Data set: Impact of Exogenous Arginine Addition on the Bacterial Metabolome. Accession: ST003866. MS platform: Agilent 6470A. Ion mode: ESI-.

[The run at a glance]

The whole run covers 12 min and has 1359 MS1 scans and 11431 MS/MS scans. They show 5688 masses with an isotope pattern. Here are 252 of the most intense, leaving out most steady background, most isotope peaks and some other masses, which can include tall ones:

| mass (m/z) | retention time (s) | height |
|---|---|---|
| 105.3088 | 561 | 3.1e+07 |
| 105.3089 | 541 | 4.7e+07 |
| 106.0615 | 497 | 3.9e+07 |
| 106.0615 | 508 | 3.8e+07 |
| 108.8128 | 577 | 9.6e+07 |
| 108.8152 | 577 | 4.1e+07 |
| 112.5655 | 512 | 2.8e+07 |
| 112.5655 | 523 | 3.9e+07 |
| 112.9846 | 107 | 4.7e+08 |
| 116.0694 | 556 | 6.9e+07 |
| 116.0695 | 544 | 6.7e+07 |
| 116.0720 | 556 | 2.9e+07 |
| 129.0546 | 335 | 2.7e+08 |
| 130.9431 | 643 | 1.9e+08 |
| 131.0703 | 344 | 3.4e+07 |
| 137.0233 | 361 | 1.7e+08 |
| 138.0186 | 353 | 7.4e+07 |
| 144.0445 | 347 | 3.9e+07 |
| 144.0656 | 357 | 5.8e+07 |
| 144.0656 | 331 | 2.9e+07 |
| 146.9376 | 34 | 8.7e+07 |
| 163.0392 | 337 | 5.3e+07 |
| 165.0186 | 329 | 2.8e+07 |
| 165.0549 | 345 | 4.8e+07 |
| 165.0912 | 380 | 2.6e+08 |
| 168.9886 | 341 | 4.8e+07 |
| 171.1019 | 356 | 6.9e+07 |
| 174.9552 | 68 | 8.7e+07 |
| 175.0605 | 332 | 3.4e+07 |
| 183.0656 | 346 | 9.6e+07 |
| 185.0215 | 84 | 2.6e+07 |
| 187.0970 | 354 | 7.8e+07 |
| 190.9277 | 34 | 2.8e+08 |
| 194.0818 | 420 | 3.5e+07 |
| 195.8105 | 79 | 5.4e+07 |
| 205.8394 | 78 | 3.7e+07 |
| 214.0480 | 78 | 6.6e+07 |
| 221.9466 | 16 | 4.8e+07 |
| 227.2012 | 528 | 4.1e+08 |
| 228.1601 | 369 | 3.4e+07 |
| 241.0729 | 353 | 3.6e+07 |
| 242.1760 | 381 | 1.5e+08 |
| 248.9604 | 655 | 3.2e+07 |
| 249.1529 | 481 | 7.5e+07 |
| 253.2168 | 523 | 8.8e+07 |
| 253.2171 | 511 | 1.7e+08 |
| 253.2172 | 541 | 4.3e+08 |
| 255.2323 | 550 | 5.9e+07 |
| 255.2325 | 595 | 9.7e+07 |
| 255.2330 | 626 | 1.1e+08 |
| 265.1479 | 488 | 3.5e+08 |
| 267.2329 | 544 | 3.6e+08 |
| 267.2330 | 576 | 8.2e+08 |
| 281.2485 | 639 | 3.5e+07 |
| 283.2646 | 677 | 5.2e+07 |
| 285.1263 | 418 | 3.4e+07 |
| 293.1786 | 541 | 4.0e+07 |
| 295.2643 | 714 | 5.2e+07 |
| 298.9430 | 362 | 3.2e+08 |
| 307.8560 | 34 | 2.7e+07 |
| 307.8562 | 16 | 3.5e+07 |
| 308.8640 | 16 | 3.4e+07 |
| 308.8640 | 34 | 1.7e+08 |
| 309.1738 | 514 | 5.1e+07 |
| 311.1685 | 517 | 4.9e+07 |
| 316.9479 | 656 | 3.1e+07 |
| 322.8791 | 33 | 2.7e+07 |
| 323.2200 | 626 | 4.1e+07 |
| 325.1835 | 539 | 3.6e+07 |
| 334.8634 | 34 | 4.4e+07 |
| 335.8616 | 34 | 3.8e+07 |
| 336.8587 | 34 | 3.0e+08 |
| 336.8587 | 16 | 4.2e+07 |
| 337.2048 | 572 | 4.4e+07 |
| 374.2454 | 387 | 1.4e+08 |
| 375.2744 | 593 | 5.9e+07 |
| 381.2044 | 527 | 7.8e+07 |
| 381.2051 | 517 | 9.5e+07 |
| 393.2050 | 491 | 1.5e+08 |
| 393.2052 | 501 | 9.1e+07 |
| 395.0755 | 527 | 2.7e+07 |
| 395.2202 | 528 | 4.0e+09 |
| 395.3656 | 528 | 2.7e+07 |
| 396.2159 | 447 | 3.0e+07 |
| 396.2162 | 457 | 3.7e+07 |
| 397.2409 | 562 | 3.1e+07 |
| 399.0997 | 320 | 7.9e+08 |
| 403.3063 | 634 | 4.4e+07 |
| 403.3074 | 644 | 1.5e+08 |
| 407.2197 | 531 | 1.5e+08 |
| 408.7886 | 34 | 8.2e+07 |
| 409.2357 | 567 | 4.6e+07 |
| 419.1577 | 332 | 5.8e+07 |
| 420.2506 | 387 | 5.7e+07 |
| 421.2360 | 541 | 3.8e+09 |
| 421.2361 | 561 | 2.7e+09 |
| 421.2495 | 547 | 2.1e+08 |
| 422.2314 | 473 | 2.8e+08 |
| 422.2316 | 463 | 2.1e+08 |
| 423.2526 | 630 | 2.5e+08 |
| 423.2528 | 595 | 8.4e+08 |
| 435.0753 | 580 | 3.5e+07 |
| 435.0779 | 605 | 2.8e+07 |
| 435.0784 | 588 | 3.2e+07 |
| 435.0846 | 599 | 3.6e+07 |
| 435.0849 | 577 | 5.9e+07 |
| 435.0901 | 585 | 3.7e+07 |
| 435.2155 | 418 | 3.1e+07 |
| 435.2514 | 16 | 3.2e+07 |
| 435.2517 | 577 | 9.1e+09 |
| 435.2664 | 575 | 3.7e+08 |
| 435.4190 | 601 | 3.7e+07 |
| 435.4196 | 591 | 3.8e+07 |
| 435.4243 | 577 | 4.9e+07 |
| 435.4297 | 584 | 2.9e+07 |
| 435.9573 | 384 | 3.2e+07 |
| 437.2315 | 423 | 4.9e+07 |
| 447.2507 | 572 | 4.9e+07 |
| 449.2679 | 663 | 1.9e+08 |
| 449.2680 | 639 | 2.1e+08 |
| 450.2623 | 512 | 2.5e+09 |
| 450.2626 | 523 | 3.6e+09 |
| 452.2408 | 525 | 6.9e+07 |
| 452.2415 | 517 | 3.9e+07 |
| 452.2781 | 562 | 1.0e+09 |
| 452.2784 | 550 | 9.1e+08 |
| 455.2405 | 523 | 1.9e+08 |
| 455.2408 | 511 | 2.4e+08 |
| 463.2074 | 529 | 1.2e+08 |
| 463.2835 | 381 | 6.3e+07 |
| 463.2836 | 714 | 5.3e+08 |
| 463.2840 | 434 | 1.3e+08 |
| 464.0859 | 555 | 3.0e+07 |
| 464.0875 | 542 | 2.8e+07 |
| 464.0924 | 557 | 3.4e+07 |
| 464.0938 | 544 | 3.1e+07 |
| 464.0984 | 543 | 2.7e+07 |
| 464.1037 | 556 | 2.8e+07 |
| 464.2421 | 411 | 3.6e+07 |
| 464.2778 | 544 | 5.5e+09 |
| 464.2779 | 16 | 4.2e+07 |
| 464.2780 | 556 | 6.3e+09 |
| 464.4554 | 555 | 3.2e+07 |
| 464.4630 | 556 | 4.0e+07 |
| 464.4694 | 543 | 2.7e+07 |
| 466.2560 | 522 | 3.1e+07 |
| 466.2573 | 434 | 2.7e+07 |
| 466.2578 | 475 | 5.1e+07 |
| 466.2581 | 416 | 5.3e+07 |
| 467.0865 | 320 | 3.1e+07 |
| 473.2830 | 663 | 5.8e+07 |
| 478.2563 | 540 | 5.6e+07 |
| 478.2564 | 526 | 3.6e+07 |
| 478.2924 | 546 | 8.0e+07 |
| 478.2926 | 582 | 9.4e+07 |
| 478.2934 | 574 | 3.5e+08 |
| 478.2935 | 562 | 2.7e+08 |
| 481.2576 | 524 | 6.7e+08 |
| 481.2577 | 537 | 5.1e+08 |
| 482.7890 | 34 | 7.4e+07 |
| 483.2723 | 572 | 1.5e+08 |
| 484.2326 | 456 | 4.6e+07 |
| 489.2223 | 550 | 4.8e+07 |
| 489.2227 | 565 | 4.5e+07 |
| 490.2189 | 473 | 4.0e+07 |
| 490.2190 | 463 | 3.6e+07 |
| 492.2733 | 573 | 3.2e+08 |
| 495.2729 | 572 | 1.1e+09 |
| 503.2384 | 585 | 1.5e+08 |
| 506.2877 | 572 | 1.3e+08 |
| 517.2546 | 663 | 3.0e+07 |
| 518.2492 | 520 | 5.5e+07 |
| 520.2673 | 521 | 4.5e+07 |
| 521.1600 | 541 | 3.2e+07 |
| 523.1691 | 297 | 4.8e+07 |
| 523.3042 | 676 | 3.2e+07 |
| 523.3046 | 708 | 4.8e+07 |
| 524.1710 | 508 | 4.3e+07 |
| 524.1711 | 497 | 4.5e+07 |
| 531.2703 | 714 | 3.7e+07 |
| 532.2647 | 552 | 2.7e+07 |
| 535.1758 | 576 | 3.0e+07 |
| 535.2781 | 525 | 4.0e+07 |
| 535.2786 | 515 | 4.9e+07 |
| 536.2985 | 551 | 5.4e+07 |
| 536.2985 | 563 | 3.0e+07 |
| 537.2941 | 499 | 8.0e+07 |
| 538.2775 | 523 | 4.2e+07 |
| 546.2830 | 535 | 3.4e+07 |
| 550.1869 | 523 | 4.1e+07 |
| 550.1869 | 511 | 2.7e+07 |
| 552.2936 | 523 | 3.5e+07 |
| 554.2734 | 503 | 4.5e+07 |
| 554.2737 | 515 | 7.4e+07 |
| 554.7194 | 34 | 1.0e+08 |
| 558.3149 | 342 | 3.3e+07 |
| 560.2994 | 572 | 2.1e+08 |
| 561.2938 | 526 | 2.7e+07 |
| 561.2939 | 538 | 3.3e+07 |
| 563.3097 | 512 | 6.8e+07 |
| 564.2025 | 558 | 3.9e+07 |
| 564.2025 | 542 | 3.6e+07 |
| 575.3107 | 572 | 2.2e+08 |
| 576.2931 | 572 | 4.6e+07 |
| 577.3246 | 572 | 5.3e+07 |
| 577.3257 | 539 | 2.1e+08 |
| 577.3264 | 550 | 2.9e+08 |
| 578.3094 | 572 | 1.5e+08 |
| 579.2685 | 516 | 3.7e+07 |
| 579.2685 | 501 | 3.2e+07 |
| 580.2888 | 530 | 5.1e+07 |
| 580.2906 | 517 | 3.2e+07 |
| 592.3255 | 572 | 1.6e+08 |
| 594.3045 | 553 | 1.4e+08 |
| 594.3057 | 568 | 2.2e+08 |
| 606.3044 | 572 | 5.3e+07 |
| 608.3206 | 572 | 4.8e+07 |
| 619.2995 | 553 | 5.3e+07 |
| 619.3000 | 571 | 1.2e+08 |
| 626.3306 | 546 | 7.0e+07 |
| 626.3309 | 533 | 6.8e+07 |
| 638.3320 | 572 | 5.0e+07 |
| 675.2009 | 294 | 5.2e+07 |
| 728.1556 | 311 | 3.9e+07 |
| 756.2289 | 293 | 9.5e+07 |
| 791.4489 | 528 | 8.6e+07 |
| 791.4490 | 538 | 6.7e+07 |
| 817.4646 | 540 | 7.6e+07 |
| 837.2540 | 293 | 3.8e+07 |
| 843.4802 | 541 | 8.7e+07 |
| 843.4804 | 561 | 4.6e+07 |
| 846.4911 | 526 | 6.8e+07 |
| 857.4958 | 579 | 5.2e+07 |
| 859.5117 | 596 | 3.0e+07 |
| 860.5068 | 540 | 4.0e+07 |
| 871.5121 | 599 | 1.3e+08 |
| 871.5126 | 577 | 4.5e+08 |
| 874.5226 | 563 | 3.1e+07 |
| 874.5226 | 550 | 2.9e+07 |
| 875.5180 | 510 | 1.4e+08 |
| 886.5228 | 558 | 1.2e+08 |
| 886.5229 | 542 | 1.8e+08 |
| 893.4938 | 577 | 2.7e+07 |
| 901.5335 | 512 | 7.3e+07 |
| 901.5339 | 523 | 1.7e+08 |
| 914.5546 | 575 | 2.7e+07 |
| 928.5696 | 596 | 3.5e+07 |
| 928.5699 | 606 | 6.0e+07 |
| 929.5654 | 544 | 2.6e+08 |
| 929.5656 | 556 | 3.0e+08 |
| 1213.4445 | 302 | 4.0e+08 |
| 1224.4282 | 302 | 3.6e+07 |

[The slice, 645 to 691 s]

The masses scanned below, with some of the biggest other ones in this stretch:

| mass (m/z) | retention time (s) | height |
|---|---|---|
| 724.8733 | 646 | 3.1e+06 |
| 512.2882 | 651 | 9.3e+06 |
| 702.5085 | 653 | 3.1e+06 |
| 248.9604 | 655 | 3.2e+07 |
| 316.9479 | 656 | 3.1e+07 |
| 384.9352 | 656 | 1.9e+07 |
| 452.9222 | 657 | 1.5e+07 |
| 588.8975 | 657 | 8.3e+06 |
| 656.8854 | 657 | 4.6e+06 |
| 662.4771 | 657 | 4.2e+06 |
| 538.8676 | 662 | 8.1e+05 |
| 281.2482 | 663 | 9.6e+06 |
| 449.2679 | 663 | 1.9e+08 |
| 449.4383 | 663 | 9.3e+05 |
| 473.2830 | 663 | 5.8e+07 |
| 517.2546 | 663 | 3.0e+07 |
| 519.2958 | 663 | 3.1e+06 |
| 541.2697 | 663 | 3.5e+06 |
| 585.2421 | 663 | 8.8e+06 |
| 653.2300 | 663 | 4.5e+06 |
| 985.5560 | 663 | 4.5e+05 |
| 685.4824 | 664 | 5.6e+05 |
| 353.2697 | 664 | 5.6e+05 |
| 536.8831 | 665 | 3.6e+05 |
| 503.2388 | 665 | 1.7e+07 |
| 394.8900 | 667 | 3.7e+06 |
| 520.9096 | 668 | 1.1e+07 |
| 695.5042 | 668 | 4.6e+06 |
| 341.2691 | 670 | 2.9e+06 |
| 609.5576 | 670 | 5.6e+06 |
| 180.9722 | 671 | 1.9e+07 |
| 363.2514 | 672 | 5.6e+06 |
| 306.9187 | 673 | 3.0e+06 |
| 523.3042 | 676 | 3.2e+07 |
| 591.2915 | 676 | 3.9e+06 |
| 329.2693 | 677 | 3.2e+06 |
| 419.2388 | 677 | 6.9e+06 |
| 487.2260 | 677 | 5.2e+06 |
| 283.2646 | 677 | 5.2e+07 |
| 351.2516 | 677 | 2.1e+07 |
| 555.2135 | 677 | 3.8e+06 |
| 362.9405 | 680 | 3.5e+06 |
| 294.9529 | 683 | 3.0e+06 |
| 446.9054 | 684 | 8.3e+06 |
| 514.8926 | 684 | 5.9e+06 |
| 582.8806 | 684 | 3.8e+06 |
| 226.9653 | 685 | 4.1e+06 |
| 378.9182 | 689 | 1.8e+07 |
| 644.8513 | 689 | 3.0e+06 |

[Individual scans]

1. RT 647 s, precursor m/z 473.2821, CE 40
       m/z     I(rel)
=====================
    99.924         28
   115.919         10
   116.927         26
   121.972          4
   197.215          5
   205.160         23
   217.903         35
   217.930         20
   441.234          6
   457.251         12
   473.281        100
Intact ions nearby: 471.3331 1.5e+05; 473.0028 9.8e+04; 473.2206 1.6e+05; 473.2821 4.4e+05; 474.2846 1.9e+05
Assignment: The ion is C28H42O4P-. This scan alone may not settle the call.

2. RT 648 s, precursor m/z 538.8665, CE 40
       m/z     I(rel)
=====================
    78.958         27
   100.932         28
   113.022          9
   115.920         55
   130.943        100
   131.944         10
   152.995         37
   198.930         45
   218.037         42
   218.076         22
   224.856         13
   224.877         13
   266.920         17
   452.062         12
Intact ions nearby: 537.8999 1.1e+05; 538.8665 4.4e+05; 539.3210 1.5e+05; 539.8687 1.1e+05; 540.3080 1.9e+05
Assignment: Reads as inorganic or metal-containing ion.

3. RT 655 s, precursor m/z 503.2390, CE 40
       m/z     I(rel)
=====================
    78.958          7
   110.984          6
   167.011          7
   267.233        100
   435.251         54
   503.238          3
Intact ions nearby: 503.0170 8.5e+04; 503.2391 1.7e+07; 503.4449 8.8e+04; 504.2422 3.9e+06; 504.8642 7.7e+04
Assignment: Tentatively the lipid LPA 18:1 (C21H41O7P, [M-H+HCOONa]-). Another ion of the same compound would help confirm this.
Assigned peaks:
  m/z 78.958 O3P-
  m/z 267.233 C17H31O2-
  m/z 435.251 C21H40O7P- loss of CHNaO2
  m/z 503.238 precursor

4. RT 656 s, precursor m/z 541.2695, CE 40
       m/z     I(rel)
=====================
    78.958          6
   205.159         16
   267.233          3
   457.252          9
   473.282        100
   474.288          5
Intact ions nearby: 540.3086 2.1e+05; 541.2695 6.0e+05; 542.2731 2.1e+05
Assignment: C29H43NaO6P-; most likely C28H43O4P as [M-H+HCOONa]-. No structure assigned. Another ion of the same compound would help confirm this.
Assigned peaks:
  m/z 78.958 O3P-
  m/z 205.159 C14H21O-
  m/z 473.282 C28H42O4P- loss of CHNaO2

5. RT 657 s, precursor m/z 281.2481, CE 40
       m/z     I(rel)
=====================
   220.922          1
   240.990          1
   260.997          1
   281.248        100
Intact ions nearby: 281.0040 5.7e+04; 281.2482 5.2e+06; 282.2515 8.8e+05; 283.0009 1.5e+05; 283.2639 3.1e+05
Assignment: Ion formula probably C18H33O2-.

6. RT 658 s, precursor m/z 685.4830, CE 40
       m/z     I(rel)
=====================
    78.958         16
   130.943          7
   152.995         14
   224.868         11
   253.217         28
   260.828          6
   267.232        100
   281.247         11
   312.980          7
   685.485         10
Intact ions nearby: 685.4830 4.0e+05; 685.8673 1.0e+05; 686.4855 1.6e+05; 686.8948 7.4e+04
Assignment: Level 3: PA 17:1_18:1 | C38H71O8P | [M-H]-.
Assigned peaks:
  m/z 78.958 O3P-
  m/z 152.995 C3H6O5P-
  m/z 253.217 C16H29O2-
  m/z 267.232 C17H31O2-
  m/z 281.247 C18H33O2-

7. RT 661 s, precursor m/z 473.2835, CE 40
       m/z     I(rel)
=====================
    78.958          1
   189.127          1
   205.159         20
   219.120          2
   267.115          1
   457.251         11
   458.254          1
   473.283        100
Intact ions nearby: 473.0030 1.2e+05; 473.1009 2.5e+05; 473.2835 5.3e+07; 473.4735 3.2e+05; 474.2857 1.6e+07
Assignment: Comes out with scan 4, and the two masses fit one molecule, C28H43O4P, as [M-H+HCOONa]- there and [M-H]- here. That would make the ion C28H42O4P-.
Possible structures for C28H43O4P [M-H]- (probability):
  0.44 bis(2,4-ditert-butylphenyl) hydrogen phosphate, CC(C)(C)c1ccc(OP(=O)(O)Oc2ccc(C(C)(C)C)cc2C(C)(C)C)c(C(C)(C)C)c1
  0.11 bis(3,5-ditert-butyl-4-hydroxyphenyl)phosphinic acid, CC(C)(C)c1cc(P(=O)(O)c2cc(C(C)(C)C)c(O)c(C(C)(C)C)c2)cc(C(C)(C)C)c1O
  0.04 bis(3,5-ditert-butylphenyl) hydrogen phosphate, CC(C)(C)c1cc(OP(=O)(O)Oc2cc(C(C)(C)C)cc(C(C)(C)C)c2)cc(C(C)(C)C)c1
  0.41 none of these
Assigned peaks:
  m/z 78.958 O3P-
  m/z 205.159 C14H21O-
  m/z 457.251 C27H38O4P- loss of CH4
  m/z 473.283 precursor

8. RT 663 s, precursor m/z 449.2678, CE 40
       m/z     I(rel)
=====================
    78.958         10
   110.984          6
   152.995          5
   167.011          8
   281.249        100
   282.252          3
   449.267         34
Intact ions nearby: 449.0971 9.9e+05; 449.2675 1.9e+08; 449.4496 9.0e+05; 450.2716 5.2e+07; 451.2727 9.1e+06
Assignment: C22H42O7P-; most likely C22H43O7P as [M-H]-. No structure assigned. Likely class: Glycerophospholipids.
Possible structures for C22H43O7P [M-H]- (probability):
  0.52 CCCCCCCCC=CCCCCCCCC(=O)OCC(O)COP(=O)(O)OC
  0.07 (2-methoxy-3-phosphonooxypropyl) (Z)-octadec-9-enoate, CCCCCCCCC=CCCCCCCCC(=O)OCC(COP(=O)(O)O)OC
  0.05 CCCCCCCCC=CCCCCCCCC(=O)OC(CO)COP(=O)(O)OC
  0.36 none of these
Assigned peaks:
  m/z 78.958 O3P-
  m/z 110.984 CH4O4P-
  m/z 152.995 C3H6O5P-
  m/z 167.011 C4H8O5P-
  m/z 281.249 C18H33O2- loss of C4H9O5P
  m/z 449.267 precursor

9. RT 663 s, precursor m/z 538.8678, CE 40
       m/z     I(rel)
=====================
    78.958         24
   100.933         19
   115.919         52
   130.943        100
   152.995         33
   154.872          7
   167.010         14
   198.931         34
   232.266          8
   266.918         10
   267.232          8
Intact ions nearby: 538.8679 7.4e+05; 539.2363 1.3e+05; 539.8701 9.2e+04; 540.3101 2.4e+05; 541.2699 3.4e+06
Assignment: Reads as inorganic or metal-containing ion.

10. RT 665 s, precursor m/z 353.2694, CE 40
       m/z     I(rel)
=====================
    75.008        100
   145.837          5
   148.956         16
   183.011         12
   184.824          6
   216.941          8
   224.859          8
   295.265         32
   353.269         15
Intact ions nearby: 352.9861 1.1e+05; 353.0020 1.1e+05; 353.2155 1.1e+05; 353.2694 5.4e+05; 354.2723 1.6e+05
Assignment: Ion formula probably C21H37O4-.
Assigned peaks:
  m/z 75.008 C2H3O3-
  m/z 353.269 precursor

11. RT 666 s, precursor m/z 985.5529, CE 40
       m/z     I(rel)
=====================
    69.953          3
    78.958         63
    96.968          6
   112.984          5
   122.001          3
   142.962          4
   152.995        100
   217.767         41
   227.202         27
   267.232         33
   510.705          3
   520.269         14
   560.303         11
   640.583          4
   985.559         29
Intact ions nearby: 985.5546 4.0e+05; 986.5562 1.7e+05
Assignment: C46H87N2O16P2-; most likely C23H44NO8P as [2M-H]-. No structure assigned. Likely class: Glycerophospholipids. Another ion of the same compound would help confirm this.
Assigned peaks:
  m/z 78.958 O3P-
  m/z 96.968 H2O4P-
  m/z 152.995 C3H6O5P-
  m/z 267.232 C17H31O2-
  m/z 560.303 C27H46NO11-
  m/z 985.559 precursor

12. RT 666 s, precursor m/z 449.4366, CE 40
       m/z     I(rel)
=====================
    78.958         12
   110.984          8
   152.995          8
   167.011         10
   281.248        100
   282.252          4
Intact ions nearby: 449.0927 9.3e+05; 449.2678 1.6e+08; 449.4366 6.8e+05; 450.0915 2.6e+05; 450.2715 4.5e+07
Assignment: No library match. Candidate ion formulas, none certain: C30H57O2- 0.62. The first would be C30H58O2 as [M-H]-. The spectrum may be mixed.

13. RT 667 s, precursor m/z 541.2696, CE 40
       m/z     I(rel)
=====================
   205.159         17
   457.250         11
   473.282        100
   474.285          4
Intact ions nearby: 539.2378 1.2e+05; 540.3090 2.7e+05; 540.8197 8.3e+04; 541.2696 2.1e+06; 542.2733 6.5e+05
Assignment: Ion formula probably C29H43NaO6P-. Another ion of the same compound would help confirm this.
Assigned peaks:
  m/z 205.159 C14H21O-
  m/z 457.250 C27H38O4P- loss of C2H5NaO2
  m/z 473.282 C28H42O4P- loss of CHNaO2

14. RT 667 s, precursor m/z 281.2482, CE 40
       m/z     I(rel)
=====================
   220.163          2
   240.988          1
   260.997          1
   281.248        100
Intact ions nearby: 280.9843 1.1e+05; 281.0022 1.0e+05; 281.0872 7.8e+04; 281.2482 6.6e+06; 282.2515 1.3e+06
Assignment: Appears at about the same time as scan 8, whose fragments include this mass, so it may be a piece broken off in the ion source. Without that clue: Ion formula probably C18H33O2-.

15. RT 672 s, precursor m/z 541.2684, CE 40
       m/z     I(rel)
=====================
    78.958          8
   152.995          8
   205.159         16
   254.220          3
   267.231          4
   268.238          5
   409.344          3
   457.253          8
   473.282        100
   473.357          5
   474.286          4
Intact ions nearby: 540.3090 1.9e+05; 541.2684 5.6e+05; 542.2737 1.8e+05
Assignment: Ion formula probably C29H43NaO6P-. Another ion of the same compound would help confirm this.
Assigned peaks:
  m/z 78.958 O3P-
  m/z 205.159 C14H21O-
  m/z 267.231 C17H31O2-
  m/z 473.282 C28H42O4P- loss of CHNaO2

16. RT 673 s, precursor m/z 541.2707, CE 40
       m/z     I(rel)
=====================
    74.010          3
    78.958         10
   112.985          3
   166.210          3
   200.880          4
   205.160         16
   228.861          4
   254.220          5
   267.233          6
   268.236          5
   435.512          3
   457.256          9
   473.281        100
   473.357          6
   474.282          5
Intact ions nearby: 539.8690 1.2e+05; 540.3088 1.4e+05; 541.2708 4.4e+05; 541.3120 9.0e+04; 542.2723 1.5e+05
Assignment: Ion formula probably C29H43NaO6P-. Another ion of the same compound would help confirm this.
Assigned peaks:
  m/z 78.958 O3P-
  m/z 205.160 C14H21O-
  m/z 473.281 C28H42O4P- loss of CHNaO2

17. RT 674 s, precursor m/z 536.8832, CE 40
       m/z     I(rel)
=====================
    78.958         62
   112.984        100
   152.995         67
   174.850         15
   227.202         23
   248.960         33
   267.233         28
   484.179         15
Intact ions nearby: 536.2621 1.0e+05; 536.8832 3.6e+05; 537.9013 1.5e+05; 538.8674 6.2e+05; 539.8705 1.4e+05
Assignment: Reads as inorganic or metal-containing ion.

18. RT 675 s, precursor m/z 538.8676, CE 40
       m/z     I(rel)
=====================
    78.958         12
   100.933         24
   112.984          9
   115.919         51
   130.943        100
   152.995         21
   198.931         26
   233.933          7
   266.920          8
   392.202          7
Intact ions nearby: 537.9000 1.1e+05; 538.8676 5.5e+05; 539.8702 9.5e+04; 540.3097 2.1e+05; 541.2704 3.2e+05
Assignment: Reads as inorganic or metal-containing ion.

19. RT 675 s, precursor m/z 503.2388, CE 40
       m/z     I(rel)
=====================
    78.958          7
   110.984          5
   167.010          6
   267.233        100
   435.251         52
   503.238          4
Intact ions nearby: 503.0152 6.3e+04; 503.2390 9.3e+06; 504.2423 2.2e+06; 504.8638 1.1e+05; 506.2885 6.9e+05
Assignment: Likely the lipid LPA 18:1 (C21H41O7P, [M-H+HCOONa]-). Another ion of the same compound would help confirm this.
Assigned peaks:
  m/z 78.958 O3P-
  m/z 267.233 C17H31O2-
  m/z 435.251 C21H40O7P- loss of CHNaO2
  m/z 503.238 precursor

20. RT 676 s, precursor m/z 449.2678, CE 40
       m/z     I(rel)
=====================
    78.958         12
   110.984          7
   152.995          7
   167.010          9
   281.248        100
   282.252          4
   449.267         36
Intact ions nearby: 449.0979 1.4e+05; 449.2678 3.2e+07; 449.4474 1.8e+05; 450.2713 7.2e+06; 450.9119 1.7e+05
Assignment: C22H42O7P-; most likely C22H43O7P as [M-H]-. No structure assigned. Likely class: Glycerophospholipids.
Possible structures for C22H43O7P [M-H]- (probability):
  0.52 CCCCCCCCC=CCCCCCCCC(=O)OCC(O)COP(=O)(O)OC
  0.07 (2-methoxy-3-phosphonooxypropyl) (Z)-octadec-9-enoate, CCCCCCCCC=CCCCCCCCC(=O)OCC(COP(=O)(O)O)OC
  0.05 CCCCCCCCC=CCCCCCCCC(=O)OC(CO)COP(=O)(O)OC
  0.36 none of these
Assigned peaks:
  m/z 78.958 O3P-
  m/z 110.984 CH4O4P-
  m/z 152.995 C3H6O5P-
  m/z 167.010 C4H8O5P-
  m/z 281.248 C18H33O2- loss of C4H9O5P
  m/z 449.267 precursor

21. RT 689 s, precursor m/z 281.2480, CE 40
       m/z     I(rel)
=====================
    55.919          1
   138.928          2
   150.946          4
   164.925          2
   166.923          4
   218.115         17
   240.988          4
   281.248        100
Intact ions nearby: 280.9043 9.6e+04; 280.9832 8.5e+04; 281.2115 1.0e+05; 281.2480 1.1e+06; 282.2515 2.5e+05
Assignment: This mass peaks at the same time as that of scan 8, which has this ion among its fragments, so it may be a piece formed before the scan. From this scan alone: Ion formula probably C18H33O2-.

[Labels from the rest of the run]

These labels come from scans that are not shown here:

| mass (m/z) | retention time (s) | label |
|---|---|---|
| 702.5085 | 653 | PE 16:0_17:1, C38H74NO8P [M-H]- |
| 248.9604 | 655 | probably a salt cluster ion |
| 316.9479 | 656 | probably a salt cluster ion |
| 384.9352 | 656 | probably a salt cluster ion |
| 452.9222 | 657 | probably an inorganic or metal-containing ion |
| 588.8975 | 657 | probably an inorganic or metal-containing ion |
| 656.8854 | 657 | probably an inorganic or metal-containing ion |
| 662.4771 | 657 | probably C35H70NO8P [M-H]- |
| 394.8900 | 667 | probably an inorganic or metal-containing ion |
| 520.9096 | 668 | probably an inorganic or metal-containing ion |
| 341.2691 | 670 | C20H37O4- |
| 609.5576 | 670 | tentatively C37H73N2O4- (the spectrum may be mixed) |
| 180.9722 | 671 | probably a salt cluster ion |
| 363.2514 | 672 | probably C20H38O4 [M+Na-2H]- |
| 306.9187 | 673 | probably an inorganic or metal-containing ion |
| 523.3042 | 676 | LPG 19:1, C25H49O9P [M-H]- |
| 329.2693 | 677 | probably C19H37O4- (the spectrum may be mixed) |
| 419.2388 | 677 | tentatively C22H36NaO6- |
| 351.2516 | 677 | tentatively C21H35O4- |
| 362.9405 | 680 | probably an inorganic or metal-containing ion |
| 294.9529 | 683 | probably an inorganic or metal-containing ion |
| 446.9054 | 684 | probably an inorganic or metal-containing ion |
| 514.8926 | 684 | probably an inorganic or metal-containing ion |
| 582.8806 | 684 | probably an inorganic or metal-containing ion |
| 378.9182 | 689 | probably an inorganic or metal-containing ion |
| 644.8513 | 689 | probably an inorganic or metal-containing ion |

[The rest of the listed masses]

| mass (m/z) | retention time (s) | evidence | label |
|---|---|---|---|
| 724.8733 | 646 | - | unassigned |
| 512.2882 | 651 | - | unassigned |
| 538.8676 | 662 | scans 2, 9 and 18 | probably an inorganic or metal-containing ion |
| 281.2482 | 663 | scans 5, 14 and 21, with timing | C18H33O2-, probably an in-source fragment of the molecule that gives 449.2679 (C22H43O7P) |
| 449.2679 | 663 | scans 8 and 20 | probably C22H43O7P [M-H]- |
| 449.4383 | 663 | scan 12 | unassigned |
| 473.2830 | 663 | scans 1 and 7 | probably C28H43O4P [M-H]- |
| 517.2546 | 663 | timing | probably [M-H+HCOONa]- of the molecule that gives 449.2679 (C22H43O7P) |
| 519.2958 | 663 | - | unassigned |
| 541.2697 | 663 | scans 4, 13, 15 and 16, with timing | probably [M-H+HCOONa]- of the molecule that gives 473.2830 (C28H43O4P) |
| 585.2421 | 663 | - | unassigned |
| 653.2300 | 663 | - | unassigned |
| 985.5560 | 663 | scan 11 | probably C23H44NO8P [2M-H]- |
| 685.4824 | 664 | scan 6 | PA 17:1_18:1, C38H71O8P [M-H]- |
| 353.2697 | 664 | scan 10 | tentatively C21H37O4- |
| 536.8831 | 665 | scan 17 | probably an inorganic or metal-containing ion |
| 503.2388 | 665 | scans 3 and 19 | likely LPA 18:1, C21H41O7P [M-H+HCOONa]- |
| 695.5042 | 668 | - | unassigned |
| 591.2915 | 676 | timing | probably [M-H+HCOONa]- of the molecule that gives 523.3042 (LPG 19:1) |
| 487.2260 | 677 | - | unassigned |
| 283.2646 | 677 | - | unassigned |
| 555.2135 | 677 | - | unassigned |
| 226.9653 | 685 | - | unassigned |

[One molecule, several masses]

- At 663 s, 3 masses probably come from one molecule, C22H43O7P: 449.2679 [M-H]-, 517.2546 [M-H+HCOONa]- and 281.2482 fragment.
- At 663 s, 2 masses probably come from one molecule, C28H43O4P: 473.2830 [M-H]- and 541.2697 [M-H+HCOONa]-.
- At 676 s, 2 masses probably come from one molecule, LPG 19:1 (C25H49O9P): 523.3042 [M-H]- and 591.2915 [M-H+HCOONa]-.